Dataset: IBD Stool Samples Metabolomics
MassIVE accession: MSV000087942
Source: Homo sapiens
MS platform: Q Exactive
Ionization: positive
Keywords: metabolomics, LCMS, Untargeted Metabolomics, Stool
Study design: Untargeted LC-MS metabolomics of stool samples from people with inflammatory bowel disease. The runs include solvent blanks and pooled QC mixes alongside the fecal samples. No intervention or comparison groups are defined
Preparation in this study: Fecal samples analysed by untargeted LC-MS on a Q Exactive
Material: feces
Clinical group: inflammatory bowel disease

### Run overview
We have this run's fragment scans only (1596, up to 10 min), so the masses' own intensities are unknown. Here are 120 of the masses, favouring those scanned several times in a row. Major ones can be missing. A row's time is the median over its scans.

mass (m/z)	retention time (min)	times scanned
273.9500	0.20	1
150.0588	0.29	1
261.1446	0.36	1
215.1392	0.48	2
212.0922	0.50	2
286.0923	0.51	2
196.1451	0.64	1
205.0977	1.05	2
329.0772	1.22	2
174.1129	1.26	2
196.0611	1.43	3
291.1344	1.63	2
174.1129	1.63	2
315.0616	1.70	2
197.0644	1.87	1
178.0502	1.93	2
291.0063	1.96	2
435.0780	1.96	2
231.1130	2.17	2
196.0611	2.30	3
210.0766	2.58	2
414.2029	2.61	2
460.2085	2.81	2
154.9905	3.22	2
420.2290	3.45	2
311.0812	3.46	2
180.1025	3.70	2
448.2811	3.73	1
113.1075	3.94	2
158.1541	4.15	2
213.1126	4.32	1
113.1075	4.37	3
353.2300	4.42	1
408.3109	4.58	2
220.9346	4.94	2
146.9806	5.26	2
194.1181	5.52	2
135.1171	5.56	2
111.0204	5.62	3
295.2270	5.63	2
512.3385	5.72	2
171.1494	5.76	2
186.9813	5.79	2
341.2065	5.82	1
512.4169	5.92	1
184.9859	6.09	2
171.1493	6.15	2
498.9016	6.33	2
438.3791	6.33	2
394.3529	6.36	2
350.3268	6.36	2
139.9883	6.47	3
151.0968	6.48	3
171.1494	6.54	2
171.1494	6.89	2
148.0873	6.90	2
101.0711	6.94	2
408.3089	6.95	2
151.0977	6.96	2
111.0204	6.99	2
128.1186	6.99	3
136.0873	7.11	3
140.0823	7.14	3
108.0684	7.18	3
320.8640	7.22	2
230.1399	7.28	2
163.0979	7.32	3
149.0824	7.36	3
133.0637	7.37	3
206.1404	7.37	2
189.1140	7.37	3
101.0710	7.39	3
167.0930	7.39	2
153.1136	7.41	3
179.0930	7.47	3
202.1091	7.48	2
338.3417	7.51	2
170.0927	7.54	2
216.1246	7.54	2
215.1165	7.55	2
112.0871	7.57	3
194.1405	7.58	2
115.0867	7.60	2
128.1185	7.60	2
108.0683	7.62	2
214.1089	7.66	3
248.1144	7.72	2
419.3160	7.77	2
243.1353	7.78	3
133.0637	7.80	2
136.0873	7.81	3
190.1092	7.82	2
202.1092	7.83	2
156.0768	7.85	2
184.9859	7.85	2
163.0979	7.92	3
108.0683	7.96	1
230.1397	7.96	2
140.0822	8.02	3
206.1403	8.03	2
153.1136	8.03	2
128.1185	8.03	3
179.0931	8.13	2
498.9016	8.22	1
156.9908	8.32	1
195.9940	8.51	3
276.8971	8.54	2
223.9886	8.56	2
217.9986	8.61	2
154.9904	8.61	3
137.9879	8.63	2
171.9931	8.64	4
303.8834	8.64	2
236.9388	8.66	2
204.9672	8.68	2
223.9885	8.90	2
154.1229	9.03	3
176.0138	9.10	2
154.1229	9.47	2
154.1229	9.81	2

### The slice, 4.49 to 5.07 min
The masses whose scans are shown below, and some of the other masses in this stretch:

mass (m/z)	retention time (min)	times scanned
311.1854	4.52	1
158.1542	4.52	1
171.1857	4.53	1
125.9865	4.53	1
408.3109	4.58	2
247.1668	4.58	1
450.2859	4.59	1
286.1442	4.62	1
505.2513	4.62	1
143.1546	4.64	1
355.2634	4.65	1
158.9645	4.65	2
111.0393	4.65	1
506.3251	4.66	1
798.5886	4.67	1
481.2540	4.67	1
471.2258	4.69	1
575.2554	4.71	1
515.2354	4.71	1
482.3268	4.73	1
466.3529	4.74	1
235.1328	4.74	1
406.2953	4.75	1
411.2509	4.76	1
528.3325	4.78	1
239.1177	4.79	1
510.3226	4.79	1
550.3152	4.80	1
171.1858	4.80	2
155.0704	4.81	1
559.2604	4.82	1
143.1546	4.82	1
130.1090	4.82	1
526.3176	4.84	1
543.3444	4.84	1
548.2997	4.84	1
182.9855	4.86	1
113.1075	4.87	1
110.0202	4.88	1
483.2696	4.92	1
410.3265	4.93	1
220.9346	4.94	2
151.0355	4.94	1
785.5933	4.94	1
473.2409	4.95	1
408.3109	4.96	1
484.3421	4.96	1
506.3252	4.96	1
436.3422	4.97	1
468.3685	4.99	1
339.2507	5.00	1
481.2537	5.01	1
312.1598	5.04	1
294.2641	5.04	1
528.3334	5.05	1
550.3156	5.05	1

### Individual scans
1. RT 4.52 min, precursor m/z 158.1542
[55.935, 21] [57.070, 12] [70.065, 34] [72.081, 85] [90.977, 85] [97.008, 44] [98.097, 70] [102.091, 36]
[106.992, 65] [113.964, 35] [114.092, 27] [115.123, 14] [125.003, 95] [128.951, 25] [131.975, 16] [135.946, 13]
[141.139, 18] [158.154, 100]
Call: Ion C9H20NO+, likely [M+H]+ of C9H19NO; structure open. Much of the strong signal is not assigned to this ion.

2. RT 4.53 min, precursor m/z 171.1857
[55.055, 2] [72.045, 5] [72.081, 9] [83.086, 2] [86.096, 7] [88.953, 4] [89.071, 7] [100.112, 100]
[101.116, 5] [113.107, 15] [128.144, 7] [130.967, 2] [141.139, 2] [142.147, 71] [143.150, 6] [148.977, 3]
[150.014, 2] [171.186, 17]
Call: Ion C10H23N2+, likely [M+H]+ of C10H22N2; structure open.
Peak formulas, by exact mass: m/z 171.186 C10H23N2+ precursor; m/z 128.144 C8H18N+ (C2H5N lost); m/z 113.107 C6H13N2+ (C4H10 lost); m/z 100.112 C6H14N+ (C4H9N lost); m/z 86.096 C5H12N+ (C5H11N lost); m/z 72.081 C4H10N+ (C6H13N lost)
Chance of each structure for C10H22N2 [M+H]+: N,N,N',N'-tetraethylethene-1,2-diamine, CCN(C=CN(CC)CC)CC 0.17; none of these 0.83

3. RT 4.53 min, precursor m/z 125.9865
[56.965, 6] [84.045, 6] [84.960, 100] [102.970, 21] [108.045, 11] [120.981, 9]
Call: Reads as calcium adduct ion (CaC3H4NO2+).

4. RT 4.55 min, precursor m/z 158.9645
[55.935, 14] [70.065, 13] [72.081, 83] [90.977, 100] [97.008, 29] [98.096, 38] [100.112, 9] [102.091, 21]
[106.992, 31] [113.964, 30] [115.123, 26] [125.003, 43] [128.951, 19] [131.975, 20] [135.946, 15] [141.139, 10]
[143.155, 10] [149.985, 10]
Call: No confident match or formula.

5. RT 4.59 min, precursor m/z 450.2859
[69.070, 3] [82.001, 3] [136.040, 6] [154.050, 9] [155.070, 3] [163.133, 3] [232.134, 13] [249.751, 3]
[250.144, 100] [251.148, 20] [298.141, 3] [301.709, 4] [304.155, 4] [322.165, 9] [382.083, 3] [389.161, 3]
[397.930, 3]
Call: Formula candidates: C25H40NO6+, score 0.76. Under C25H40NO6+: peaks explained: 322.165 C17H24NO5+, 304.155 C17H22NO4+, 250.144 C14H20NO3+, 232.134 C14H18NO2+, 154.050 C7H8NO3+, 136.040 C7H6NO2+.

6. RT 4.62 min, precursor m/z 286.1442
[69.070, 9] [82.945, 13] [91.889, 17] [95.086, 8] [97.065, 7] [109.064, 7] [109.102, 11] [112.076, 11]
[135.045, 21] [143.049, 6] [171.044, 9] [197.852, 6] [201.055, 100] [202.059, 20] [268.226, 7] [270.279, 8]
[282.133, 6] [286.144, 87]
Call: Likely Piperine, O=C(C=CC=Cc1ccc2c(c1)OCO2)N1CCCCC1 (C17H19NO3, [M+H]+).
Peak formulas, by exact mass: m/z 286.144 C17H20NO3+ precursor; m/z 201.055 C12H9O3+ (*C(=O)C=CC=Cc1ccc2c(c1)OCO2); m/z 171.044 C11H7O2+; m/z 143.049 C10H7O+; m/z 135.045 C8H7O2+; m/z 112.076 C6H10NO+ (*C(=O)N1CCCCC1); m/z 109.102 C8H13+; m/z 109.064 C7H9O+; m/z 97.065 C6H9O+; m/z 95.086 C7H11+; m/z 69.070 C5H9+
Chance of each structure for C17H19NO3 [M+H]+: Piperine, O=C(C=CC=Cc1ccc2c(c1)OCO2)N1CCCCC1 0.70; none of these 0.30

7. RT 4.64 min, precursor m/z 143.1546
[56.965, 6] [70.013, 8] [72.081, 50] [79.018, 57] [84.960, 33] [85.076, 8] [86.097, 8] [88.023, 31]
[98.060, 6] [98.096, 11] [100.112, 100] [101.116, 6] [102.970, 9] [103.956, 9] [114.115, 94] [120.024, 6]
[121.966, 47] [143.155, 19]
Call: Ion C8H19N2+, likely [M+H]+ of C8H18N2; structure open.
Peak formulas, by exact mass: m/z 143.155 C8H19N2+ precursor; m/z 100.112 C6H14N+ (C2H5N lost); m/z 98.096 C6H12N+ (C2H7N lost); m/z 86.097 C5H12N+ (C3H7N lost); m/z 85.076 C4H9N2+ (C4H10 lost); m/z 72.081 C4H10N+ (C4H9N lost)

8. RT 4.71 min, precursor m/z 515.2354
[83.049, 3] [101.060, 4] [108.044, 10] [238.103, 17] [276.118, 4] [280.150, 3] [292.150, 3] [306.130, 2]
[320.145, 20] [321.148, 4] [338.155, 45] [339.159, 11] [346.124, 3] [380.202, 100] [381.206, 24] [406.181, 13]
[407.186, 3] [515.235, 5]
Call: Ion C31H32FN2O4+, likely [M+H]+ of C31H31FN2O4; structure open.
Peak formulas, by exact mass: m/z 515.235 C31H32FN2O4+ precursor; m/z 238.103 C16H13FN+; m/z 108.044 C6H6NO+
Chance of each structure for C31H31FN2O4 [M+H]+: CC(C)c1c(C(=O)Nc2ccc(O)cc2)c(-c2ccccc2)c(-c2ccc(F)cc2)n1CCCCC(=O)O (in silico) 0.16; none of these 0.84

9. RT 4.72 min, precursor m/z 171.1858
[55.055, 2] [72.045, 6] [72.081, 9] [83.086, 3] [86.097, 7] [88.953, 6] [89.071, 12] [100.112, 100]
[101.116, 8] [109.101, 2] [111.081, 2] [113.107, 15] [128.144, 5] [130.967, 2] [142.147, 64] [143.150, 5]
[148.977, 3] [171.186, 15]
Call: Ion C10H23N2+, likely [M+H]+ of C10H22N2; structure open.
Peak formulas, by exact mass: m/z 171.186 C10H23N2+ precursor; m/z 128.144 C8H18N+ (C2H5N lost); m/z 113.107 C6H13N2+ (C4H10 lost); m/z 100.112 C6H14N+ (C4H9N lost); m/z 86.097 C5H12N+ (C5H11N lost); m/z 72.081 C4H10N+ (C6H13N lost)
Chance of each structure for C10H22N2 [M+H]+: N,N,N',N'-tetraethylethene-1,2-diamine, CCN(C=CN(CC)CC)CC 0.17; none of these 0.83

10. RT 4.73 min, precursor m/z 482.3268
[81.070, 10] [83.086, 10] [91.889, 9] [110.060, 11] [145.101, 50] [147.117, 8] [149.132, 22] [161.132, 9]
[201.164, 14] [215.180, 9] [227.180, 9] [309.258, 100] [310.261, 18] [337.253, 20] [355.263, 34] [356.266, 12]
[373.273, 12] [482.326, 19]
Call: Ion C30H44NO4+, likely [M+H]+ of C30H43NO4; structure open.
Peak formulas, by exact mass: m/z 482.326 C30H44NO4+ precursor; m/z 373.273 C24H37O3+; m/z 355.263 C24H35O2+; m/z 337.253 C24H33O+; m/z 309.258 C23H33+; m/z 227.180 C17H23+; m/z 215.180 C16H23+; m/z 201.164 C15H21+; m/z 161.132 C12H17+; m/z 149.132 C11H17+; m/z 147.117 C11H15+; m/z 145.101 C11H13+; m/z 110.060 C6H8NO+; m/z 83.086 C6H11+; m/z 81.070 C6H9+
Chance of each structure for C30H43NO4 [M+H]+: CC(CCC(=O)Nc1ccccc1O)C1CCC2C3CCC4CC(O)CCC4(C)C3CC(=O)C12C (in silico) 0.07; CC(CCC(=O)Nc1ccc(O)cc1)C1CCC2C3CCC4CC(O)CCC4(C)C3CC(=O)C12C (in silico) 0.06; none of these 0.87

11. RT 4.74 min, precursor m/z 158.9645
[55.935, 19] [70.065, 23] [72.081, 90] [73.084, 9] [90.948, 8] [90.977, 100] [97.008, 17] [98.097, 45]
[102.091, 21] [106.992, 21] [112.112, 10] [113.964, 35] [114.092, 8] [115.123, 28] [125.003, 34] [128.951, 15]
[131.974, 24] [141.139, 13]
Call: Reads as salt cluster ion. This scan alone may not settle the call.

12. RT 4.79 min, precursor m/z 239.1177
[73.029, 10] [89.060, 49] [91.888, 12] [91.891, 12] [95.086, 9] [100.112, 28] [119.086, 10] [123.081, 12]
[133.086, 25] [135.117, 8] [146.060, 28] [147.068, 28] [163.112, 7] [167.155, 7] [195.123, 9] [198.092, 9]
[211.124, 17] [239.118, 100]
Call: Ion formula probably C15H15N2O+. The call may need more than this one scan.

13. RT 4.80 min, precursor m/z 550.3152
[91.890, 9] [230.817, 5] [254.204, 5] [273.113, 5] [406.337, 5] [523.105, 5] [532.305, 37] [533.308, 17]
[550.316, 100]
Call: Ion C31H45NNaO6+, likely [M+Na]+ of C31H45NO6; structure open. This scan alone may not settle the call.
Peak formulas, by exact mass: m/z 550.316 C31H45NNaO6+ precursor; m/z 532.305 C31H43NNaO5+ (H2O lost); m/z 273.113 C16H17O4+; m/z 254.204 C19H26+•

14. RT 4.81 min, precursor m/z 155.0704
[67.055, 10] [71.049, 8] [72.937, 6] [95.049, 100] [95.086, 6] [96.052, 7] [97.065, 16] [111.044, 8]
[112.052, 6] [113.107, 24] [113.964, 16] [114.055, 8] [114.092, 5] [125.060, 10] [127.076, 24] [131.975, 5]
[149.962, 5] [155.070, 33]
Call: Ion C8H11O3+, likely [M+H]+ of C8H10O3; structure open.
Peak formulas, by exact mass: m/z 155.070 C8H11O3+ precursor; m/z 127.076 C7H11O2+ (CO lost); m/z 125.060 C7H9O2+ (CH2O lost); m/z 111.044 C6H7O2+ (C2H4O lost); m/z 97.065 C6H9O+ (C2H2O2 lost); m/z 95.049 C6H7O+ (C2H4O2 lost); m/z 71.049 C4H7O+ (C4H4O2 lost); m/z 67.055 C5H7+ (C3H4O3 lost)

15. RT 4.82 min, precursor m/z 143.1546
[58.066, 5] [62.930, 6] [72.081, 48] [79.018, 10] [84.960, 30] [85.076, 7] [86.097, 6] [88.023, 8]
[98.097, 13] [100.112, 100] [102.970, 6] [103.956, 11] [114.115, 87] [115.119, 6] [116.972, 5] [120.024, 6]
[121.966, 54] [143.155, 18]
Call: Ion C8H19N2+, likely [M+H]+ of C8H18N2; structure open.
Peak formulas, by exact mass: m/z 143.155 C8H19N2+ precursor; m/z 100.112 C6H14N+ (C2H5N lost); m/z 98.097 C6H12N+ (C2H7N lost); m/z 86.097 C5H12N+ (C3H7N lost); m/z 85.076 C4H9N2+ (C4H10 lost); m/z 72.081 C4H10N+ (C4H9N lost); m/z 58.066 C3H8N+ (C5H11N lost)

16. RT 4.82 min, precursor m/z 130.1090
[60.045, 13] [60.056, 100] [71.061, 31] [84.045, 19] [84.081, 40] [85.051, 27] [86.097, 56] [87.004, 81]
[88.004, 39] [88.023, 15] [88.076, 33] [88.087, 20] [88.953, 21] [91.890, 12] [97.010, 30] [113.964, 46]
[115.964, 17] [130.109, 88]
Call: Ion C4H12N5+, likely [M+H]+ of C4H11N5; structure open.

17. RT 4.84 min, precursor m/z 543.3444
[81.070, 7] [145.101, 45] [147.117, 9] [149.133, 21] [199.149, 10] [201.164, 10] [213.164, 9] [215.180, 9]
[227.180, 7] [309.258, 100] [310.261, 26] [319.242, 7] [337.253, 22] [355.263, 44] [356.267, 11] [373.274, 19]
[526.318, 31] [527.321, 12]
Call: Ion formula probably C31H47N2O6+.
Peak formulas, by exact mass: m/z 526.318 C31H44NO6+ (NH3 lost); m/z 373.274 C24H37O3+; m/z 355.263 C24H35O2+; m/z 337.253 C24H33O+; m/z 319.242 C24H31+; m/z 309.258 C23H33+; m/z 227.180 C17H23+; m/z 215.180 C16H23+; m/z 213.164 C16H21+; m/z 201.164 C15H21+; m/z 199.149 C15H19+; m/z 149.133 C11H17+; m/z 147.117 C11H15+; m/z 145.101 C11H13+; m/z 81.070 C6H9+
Chance of each structure for C31H43NO6 [M+NH4]+: Cc1ccc(OC(=O)CCC(C)C2CCC3C4CCC5CC(O)CCC5(C)C4CC(=O)C23C)c([N+](=O)[O-])c1 (in silico) 0.06; CC(CCC(=O)Nc1ccc(O)c(C(=O)O)c1)C1CCC2C3CCC4CC(O)CCC4(C)C3CC(=O)C12C (in silico) 0.04; none of these 0.90

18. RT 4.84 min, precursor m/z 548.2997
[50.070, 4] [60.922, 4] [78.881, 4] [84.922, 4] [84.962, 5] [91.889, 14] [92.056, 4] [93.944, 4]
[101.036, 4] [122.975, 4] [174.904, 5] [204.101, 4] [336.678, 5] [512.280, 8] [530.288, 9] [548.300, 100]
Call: Ion formula probably C31H43NNaO6+. This ion alone may not settle the call.

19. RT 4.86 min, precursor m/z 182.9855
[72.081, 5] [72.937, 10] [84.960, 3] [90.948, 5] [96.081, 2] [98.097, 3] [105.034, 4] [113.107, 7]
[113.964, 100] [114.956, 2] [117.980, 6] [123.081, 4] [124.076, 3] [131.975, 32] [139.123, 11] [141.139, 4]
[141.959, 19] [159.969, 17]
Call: Reads as inorganic or metal-containing ion.

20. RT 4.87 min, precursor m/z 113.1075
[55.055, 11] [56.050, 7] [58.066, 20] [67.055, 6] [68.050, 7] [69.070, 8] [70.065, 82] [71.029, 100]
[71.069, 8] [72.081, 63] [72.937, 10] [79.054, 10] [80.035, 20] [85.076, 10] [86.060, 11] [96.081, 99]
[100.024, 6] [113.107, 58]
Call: Composition C6H13N2+; not identified further.
Peak formulas, by exact mass: m/z 113.107 C6H13N2+ precursor; m/z 96.081 C6H10N+ (NH3 lost); m/z 85.076 C4H9N2+ (C2H4 lost); m/z 72.081 C4H10N+ (C2H3N lost); m/z 70.065 C4H8N+ (C2H5N lost); m/z 69.070 C5H9+ (CH4N2 lost); m/z 68.050 C4H6N+ (C2H7N lost); m/z 67.055 C5H7+ (CH6N2 lost); m/z 58.066 C3H8N+ (C3H5N lost); m/z 56.050 C3H6N+ (C3H7N lost); m/z 55.055 C4H7+ (C2H6N2 lost)

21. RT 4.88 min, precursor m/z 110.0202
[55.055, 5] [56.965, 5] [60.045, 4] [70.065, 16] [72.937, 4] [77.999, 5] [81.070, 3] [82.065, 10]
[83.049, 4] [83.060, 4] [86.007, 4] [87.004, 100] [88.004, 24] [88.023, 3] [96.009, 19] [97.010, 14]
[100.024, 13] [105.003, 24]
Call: Reads as inorganic or metal-containing ion.

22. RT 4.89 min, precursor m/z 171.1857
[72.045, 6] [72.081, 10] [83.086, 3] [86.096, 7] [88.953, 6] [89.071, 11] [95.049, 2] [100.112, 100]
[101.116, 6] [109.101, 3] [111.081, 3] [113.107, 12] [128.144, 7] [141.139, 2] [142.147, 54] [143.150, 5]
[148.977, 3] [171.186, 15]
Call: Ion C10H23N2+, likely [M+H]+ of C10H22N2; structure open.
Peak formulas, by exact mass: m/z 171.186 C10H23N2+ precursor; m/z 128.144 C8H18N+ (C2H5N lost); m/z 113.107 C6H13N2+ (C4H10 lost); m/z 100.112 C6H14N+ (C4H9N lost); m/z 86.096 C5H12N+ (C5H11N lost); m/z 72.081 C4H10N+ (C6H13N lost)
Chance of each structure for C10H22N2 [M+H]+: N,N,N',N'-tetraethylethene-1,2-diamine, CCN(C=CN(CC)CC)CC 0.17; none of these 0.83

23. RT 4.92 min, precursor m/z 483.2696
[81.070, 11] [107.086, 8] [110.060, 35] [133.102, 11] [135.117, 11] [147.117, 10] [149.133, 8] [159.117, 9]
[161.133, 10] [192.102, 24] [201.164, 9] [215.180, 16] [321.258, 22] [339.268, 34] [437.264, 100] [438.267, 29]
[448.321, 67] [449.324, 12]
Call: Precursor loses CH2O2 to 437.264. Fragments with one fitting formula: 161.133 C12H17+, 159.117 C12H15+, 149.133 C11H17+, 147.117 C11H15+, 135.117 C10H15+, 133.102 C10H13+, 110.060 C6H8NO+, 107.086 C8H11+, 81.070 C6H9+.

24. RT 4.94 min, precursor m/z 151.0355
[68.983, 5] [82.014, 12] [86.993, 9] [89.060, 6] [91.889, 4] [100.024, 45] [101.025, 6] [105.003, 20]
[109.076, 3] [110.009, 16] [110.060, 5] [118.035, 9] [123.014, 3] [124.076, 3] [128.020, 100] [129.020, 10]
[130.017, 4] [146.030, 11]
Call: Reads as magnesium adduct ion (MgC5H7N2O2+).

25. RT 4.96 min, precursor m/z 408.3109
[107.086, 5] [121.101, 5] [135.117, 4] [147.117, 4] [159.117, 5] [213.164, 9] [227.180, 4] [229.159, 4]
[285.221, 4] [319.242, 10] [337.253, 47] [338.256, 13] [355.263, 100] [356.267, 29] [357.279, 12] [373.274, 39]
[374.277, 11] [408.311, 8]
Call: Tentatively 7alpha-hydroxy-3-oxo-5beta-cholan-24-oate, CC(CCC(=O)O)C1CCC2C3C(O)CC4CC(=O)CCC4(C)C3CCC12C or a related isomer (C24H38O4, [M+NH4]+). Likely class: Steroids and steroid derivatives.
Peak formulas, by exact mass: m/z 408.311 C24H42NO4+ precursor; m/z 373.274 C24H37O3+ (H2O + NH3 lost); m/z 355.263 C24H35O2+ (2 H2O + NH3 lost); m/z 337.253 C24H33O+; m/z 319.242 C24H31+; m/z 213.164 C16H21+; m/z 159.117 C12H15+; m/z 147.117 C11H15+; m/z 135.117 C10H15+; m/z 121.101 C9H13+; m/z 107.086 C8H11+
Chance of each structure for C24H38O4 [M+NH4]+: 7alpha-hydroxy-3-oxo-5beta-cholan-24-oate, CC(CCC(=O)O)C1CCC2C3C(O)CC4CC(=O)CCC4(C)C3CCC12C 0.42; 12alpha-hydroxy-3-oxo-5beta-cholan-24-oate, CC(CCC(=O)O)C1CCC2C3CCC4CC(=O)CCC4(C)C3CC(O)C12C 0.24; 3beta-Hydroxy-11-oxo-5beta-cholan-24-oic Acid, CC(CCC(=O)O)C1CCC2C3CCC4CC(O)CCC4(C)C3C(=O)CC12C 0.06; CC(CCC(=O)O)C1CCC2C3CC(=O)C4CC(O)CCC4(C)C3CCC12C 0.05; none of these 0.23

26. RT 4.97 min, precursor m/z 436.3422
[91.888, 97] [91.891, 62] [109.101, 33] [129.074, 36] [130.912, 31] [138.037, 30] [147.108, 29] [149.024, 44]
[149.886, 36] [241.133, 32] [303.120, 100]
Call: Ion formula probably C26H46NO4+. Much of the strong signal is not assigned to this ion.

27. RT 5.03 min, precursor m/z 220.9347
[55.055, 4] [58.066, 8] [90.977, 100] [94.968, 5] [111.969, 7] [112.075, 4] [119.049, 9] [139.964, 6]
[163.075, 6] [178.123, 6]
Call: Reads as inorganic or metal-containing ion.

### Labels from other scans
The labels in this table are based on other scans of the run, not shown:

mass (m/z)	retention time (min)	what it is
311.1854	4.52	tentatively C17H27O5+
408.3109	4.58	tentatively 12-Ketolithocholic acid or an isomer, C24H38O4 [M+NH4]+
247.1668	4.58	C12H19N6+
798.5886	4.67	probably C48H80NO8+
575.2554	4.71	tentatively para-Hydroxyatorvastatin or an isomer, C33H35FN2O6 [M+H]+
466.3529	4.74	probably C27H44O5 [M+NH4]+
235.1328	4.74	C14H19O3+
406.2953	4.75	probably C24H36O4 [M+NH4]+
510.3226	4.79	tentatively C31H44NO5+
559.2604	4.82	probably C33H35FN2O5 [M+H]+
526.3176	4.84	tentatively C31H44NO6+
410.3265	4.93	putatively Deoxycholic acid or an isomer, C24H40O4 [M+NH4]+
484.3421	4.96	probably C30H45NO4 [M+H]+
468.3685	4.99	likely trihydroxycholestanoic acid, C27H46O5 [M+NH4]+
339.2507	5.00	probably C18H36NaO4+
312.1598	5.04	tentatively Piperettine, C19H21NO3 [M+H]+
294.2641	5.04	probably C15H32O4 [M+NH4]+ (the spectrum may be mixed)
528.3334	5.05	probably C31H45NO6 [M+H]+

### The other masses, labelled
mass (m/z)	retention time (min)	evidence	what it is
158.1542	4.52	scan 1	probably C9H19NO [M+H]+ (the spectrum may be mixed)
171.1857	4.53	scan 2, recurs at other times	probably C10H22N2 [M+H]+ (perhaps background, or a peak's tail)
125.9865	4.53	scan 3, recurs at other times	probably a calcium adduct ion (perhaps background, or a peak's tail)
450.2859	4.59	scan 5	unknown
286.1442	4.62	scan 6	likely Piperine, C17H19NO3 [M+H]+
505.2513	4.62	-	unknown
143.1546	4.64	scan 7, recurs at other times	probably C8H18N2 [M+H]+ (perhaps background, or a peak's tail)
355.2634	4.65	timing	probably [M+H-2H2O]+ of the molecule that gives 408.3109 (tentatively 12-Ketolithocholic acid or an isomer)
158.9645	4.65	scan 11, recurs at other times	probably a salt cluster ion (perhaps background, or a peak's tail)
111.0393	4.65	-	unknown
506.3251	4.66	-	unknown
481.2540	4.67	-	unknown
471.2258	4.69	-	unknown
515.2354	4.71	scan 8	probably C31H31FN2O4 [M+H]+
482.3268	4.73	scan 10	probably C30H43NO4 [M+H]+
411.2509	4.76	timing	probably [M+Na]+ of the molecule that gives 406.2953 (C24H36O4)
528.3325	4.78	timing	probably [M+H]+ of the molecule that gives 550.3152 (C31H45NO6)
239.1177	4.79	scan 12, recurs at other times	tentatively C15H15N2O+ (perhaps background, or a peak's tail)
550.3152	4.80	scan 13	probably C31H45NO6 [M+Na]+
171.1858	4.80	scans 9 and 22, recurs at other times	probably C10H22N2 [M+H]+ (perhaps background, or a peak's tail)
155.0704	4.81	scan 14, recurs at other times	probably C8H10O3 [M+H]+ (perhaps background, or a peak's tail)
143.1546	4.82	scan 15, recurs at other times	probably C8H18N2 [M+H]+ (perhaps background, or a peak's tail)
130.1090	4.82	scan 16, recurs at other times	probably C4H11N5 [M+H]+ (perhaps background, or a peak's tail)
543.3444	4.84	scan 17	tentatively C31H47N2O6+
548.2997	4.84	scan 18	tentatively C31H43NNaO6+
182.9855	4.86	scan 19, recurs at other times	probably an inorganic or metal-containing ion (perhaps background, or a peak's tail)
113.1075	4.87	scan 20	C6H13N2+
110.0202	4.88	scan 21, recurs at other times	probably an inorganic or metal-containing ion (perhaps background, or a peak's tail)
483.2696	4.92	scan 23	unknown
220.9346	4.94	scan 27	probably an inorganic or metal-containing ion
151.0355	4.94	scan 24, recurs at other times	probably a magnesium adduct ion (perhaps background, or a peak's tail)
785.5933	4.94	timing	probably [2M+H]+ of the molecule that gives 410.3265 (putatively Deoxycholic acid or an isomer)
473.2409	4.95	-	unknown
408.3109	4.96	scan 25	tentatively 7alpha-hydroxy-3-oxo-5beta-cholan-24-oate or an isomer, C24H38O4 [M+NH4]+
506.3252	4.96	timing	probably [M+Na]+ of the molecule that gives 484.3421 (C30H45NO4)
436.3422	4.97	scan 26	tentatively C26H46NO4+ (the spectrum may be mixed)
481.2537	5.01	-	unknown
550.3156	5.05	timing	probably [M+Na]+ of the molecule that gives 528.3334 (C31H45NO6)

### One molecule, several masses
- At 4.58 min, 2 masses probably come from one molecule, tentatively 12-Ketolithocholic acid or an isomer (C24H38O4): 408.3109 [M+NH4]+ and 355.2634 [M+H-2H2O]+.
- At 4.75 min, 2 masses probably come from one molecule, C24H36O4: 406.2953 [M+NH4]+ and 411.2509 [M+Na]+.
- At 4.80 min, 2 masses probably come from one molecule, C31H45NO6: 550.3152 [M+Na]+ and 528.3325 [M+H]+.
- At 4.93 min, 2 masses probably come from one molecule, putatively Deoxycholic acid or an isomer (C24H40O4): 410.3265 [M+NH4]+ and 785.5933 [2M+H]+.
- At 4.96 min, 2 masses probably come from one molecule, C30H45NO4: 484.3421 [M+H]+ and 506.3252 [M+Na]+.
- At 5.05 min, 2 masses probably come from one molecule, C31H45NO6: 528.3334 [M+H]+ and 550.3156 [M+Na]+.